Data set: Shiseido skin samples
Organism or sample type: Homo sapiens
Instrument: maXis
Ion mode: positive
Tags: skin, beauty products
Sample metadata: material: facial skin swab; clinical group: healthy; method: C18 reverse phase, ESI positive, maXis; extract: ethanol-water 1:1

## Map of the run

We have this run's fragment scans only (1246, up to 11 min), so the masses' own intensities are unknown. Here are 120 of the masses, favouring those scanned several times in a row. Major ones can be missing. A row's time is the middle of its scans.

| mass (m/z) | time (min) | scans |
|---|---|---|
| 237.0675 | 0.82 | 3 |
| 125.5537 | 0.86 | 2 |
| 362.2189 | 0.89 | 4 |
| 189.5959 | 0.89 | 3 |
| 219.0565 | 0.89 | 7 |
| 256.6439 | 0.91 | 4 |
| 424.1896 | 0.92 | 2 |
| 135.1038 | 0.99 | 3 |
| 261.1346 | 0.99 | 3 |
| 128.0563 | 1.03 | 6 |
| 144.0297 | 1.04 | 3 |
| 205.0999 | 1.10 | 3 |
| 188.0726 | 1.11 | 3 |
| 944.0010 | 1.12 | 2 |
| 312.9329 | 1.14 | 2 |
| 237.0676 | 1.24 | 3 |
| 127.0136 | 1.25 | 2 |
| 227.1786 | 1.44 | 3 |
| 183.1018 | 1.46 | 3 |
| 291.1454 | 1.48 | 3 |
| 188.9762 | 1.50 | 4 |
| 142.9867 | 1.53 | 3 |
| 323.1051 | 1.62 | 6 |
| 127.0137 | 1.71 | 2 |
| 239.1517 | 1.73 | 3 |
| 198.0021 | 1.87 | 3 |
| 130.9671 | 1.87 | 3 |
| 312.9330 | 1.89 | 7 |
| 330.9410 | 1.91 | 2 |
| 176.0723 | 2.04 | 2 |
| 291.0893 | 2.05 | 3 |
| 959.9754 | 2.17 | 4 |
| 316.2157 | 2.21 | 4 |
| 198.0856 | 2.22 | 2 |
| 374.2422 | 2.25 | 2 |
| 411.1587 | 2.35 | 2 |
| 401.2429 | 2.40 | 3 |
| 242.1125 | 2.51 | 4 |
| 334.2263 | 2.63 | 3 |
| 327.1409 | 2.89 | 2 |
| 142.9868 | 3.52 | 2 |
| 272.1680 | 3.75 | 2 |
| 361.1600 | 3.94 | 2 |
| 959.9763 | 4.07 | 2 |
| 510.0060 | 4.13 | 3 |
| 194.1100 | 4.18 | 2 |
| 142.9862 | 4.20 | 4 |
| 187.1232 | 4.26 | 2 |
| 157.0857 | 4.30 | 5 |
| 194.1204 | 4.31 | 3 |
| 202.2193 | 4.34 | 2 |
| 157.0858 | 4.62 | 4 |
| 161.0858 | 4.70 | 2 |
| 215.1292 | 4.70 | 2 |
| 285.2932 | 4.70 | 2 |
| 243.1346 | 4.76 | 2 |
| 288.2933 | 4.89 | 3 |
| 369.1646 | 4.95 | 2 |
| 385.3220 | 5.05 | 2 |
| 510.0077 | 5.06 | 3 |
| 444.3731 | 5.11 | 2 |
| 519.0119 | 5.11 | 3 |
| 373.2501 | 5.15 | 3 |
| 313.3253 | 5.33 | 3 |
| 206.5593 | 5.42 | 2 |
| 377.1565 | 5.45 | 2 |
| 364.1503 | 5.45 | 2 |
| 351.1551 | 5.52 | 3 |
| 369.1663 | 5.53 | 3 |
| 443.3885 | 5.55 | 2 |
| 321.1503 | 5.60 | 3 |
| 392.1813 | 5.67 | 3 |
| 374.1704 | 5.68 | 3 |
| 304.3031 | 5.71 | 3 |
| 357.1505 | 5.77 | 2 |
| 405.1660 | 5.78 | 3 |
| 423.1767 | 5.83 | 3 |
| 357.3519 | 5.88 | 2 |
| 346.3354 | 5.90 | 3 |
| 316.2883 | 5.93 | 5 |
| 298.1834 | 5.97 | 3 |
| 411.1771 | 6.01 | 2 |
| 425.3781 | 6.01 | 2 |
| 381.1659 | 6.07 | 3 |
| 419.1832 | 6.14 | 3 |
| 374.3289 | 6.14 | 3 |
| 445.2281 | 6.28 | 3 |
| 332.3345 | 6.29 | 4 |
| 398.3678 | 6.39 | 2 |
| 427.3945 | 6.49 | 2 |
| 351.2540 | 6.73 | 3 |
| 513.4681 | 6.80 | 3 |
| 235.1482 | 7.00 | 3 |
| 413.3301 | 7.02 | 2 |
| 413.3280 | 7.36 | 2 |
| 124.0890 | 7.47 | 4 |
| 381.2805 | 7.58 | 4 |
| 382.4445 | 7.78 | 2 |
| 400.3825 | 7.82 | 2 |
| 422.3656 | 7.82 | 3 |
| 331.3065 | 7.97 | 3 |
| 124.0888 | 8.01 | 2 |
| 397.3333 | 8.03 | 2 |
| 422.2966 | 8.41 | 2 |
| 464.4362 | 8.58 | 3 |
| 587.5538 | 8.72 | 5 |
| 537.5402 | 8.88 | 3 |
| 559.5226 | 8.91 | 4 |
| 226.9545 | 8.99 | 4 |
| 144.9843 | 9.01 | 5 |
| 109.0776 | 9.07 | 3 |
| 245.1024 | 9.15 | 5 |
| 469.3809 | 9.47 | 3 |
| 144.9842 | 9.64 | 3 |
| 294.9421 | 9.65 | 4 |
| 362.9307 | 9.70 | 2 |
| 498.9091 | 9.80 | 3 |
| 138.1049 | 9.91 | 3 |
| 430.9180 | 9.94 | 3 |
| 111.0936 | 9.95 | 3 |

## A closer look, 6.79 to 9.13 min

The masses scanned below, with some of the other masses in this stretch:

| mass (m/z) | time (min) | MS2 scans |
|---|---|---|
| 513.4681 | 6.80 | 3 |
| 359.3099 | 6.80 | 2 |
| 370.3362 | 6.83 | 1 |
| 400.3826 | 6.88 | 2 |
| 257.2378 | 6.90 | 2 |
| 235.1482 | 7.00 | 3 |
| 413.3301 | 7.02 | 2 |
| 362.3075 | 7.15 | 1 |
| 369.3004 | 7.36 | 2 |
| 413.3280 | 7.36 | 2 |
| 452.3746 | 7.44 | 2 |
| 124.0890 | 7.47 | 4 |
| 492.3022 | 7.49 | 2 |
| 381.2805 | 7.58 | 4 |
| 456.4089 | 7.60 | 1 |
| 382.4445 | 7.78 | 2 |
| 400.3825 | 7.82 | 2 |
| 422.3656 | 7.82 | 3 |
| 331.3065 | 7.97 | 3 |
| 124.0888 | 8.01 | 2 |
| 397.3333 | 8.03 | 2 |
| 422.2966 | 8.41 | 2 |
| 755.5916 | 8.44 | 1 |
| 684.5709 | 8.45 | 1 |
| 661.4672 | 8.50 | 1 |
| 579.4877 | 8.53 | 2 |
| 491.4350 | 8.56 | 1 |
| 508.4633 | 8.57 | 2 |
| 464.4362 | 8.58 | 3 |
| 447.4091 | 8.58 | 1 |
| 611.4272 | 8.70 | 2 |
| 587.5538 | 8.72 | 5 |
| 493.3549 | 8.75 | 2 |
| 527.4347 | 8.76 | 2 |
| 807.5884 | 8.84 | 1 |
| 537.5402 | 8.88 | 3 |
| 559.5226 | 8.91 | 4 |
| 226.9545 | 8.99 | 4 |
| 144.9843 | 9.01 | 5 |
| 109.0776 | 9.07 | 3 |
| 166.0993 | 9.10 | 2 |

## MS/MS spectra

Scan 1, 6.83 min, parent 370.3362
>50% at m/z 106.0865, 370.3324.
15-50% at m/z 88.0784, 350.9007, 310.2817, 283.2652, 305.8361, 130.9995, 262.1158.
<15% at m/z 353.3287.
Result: Composition C22H44NO3+; not identified further. A better scan would help confirm this.

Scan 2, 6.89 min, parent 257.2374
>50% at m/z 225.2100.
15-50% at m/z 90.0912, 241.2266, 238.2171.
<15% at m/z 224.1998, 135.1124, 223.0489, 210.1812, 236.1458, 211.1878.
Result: Neutral losses: CH4O to 225.2100.

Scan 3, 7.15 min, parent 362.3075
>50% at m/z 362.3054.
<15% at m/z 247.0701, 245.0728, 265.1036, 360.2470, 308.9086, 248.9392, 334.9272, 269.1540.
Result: Ion formula probably C21H41NNaO2+. This ion alone may not settle the call.

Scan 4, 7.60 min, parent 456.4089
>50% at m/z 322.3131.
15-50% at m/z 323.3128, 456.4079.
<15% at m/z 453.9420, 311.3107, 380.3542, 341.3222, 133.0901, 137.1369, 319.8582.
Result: Tentative formulas, best first: C27H54NO4+ 0.11.

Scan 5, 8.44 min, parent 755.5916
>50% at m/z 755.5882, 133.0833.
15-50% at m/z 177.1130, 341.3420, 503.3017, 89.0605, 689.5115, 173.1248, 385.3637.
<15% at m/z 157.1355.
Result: No annotation.

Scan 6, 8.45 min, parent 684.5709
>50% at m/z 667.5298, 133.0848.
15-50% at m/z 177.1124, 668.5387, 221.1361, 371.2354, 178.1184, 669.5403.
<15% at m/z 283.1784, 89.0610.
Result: Unknown.

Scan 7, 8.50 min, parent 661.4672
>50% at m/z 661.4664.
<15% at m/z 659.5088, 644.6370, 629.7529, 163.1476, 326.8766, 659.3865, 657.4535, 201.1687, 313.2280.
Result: Ion formula probably C34H70KO9+. This ion alone may not settle the call.

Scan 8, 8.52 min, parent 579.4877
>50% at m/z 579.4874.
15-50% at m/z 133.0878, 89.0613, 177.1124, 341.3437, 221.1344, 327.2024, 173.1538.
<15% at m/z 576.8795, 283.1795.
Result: Ion formula probably C32H67O8+. This ion alone may not settle the call. (p = 0.67).
Peak formulas, by exact mass:
- 579.4874 C32H67O8+ (precursor)
- 341.3437 C22H45O2+
- 327.2024 C14H31O8+
- 173.1538 C10H21O2+

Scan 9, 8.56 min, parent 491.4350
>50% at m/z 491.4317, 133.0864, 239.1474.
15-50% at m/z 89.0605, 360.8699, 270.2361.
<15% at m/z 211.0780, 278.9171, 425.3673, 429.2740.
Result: Ion formula probably C28H59O6+. This ion alone may not settle the call. (p = 0.72).
Peak formulas, by exact mass:
- 491.4317 C28H59O6+ (precursor)
- 425.3673 C26H49O4+
- 239.1474 C10H23O6+

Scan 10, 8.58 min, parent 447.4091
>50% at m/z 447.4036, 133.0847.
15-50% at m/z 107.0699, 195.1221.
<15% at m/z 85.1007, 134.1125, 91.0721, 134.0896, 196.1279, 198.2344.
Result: Ion formula probably C26H55O5+. This ion alone may not settle the call. (p = 0.72).
Peak formulas, by exact mass:
- 447.4036 C26H55O5+ (precursor)
- 195.1221 C8H19O5+
- 107.0699 C4H11O3+
- 85.1007 C6H13+

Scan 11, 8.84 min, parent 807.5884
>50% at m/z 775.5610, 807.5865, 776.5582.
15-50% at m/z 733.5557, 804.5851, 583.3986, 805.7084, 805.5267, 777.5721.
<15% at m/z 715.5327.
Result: Neutral losses: CH2O to 777.5721, CH4O to 775.5610.

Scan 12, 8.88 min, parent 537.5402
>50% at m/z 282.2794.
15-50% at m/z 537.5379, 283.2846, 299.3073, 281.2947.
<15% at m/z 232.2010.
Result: Tentatively N-[2-(hexadecanoylamino)ethyl]hexadecanamide, CCCCCCCCCCCCCCCC(=O)NCCNC(=O)CCCCCCCCCCCCCCC or a related isomer (C34H68N2O2, [M+H]+). (p = 0.66). Likely class: Fatty Acyls.
Peak formulas, by exact mass:
- 537.5379 C34H69N2O2+ (precursor)
- 299.3073 C18H39N2O+
- 282.2794 C18H36NO+
- 281.2947 C18H37N2+

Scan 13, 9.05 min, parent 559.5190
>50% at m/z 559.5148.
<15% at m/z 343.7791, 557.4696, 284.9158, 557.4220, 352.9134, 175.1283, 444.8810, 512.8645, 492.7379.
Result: Comes out with scan 12, and together they fit one molecule, C34H68N2O2, as [M+H]+ there and [M+Na]+ here. So this ion is probably C34H68N2NaO2+.

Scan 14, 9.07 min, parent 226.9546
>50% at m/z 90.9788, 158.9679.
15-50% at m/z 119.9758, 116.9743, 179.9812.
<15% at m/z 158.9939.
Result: Likely salt cluster ion. A better scan would help confirm this. (p = 0.94)

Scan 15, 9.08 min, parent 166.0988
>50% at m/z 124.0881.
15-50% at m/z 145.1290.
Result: Likely formula C8H11N3O ([M+H]+, ion C8H12N3O+). (p = 0.86). Likely class: Organonitrogen compounds. A better scan would help confirm this.
Peak formulas, by exact mass:
- 124.0881 C6H10N3+ (C2H2O lost)

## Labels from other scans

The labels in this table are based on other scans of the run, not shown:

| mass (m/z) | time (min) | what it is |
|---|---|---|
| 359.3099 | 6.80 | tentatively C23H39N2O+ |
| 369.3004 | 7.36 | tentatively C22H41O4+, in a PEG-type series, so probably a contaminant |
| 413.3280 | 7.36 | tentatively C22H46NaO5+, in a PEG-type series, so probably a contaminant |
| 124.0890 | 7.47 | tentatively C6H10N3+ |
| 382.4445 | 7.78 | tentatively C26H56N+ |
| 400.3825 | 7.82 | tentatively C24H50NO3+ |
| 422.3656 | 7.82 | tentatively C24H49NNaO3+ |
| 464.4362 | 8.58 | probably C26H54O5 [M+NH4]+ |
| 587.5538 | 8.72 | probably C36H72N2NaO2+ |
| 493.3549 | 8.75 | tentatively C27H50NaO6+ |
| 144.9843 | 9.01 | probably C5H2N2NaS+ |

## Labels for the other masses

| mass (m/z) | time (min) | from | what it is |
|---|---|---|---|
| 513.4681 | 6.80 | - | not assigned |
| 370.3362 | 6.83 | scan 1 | probably C22H44NO3+ |
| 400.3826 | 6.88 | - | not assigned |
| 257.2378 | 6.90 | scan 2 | not assigned |
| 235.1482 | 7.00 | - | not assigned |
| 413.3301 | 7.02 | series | probably an ethoxylated polymer, one of a series 44.026 Da apart in neutral mass |
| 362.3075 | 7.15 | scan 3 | tentatively C21H41NNaO2+ |
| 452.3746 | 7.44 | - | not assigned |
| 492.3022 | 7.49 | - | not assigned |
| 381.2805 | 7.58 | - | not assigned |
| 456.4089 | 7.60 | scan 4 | not assigned |
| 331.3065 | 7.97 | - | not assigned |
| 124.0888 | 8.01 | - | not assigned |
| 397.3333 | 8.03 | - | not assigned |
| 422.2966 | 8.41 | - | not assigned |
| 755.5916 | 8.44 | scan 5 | not assigned |
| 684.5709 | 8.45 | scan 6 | not assigned |
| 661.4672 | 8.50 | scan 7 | tentatively C34H70KO9+ |
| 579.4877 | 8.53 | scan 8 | tentatively C32H67O8+ |
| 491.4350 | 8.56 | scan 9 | tentatively C28H59O6+ |
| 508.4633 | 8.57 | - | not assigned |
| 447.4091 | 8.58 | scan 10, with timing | probably [M+H]+ of the molecule that gives 464.4362 (C26H54O5) |
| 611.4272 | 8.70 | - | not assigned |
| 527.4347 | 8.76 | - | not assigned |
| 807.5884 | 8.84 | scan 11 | not assigned |
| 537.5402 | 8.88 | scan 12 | tentatively N-[2-(hexadecanoylamino)ethyl]hexadecanamide or an isomer, C34H68N2O2 [M+H]+, usually a lab contaminant |
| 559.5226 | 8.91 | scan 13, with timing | probably [M+Na]+ of the molecule that gives 537.5402 (tentatively N-[2-(hexadecanoylamino)ethyl]hexadecanamide or an isomer), usually a lab contaminant |
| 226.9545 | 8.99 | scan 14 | probably a salt cluster ion |
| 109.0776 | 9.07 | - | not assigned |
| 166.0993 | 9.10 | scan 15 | probably C8H11N3O [M+H]+ |

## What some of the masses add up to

- At 8.58 min, 2 masses probably come from one molecule, C26H54O5: 464.4362 [M+NH4]+ and 447.4091 [M+H]+.
- At 8.88 min, 2 masses probably come from one molecule, tentatively N-[2-(hexadecanoylamino)ethyl]hexadecanamide or an isomer (C34H68N2O2), usually a lab contaminant: 537.5402 [M+H]+ and 559.5226 [M+Na]+.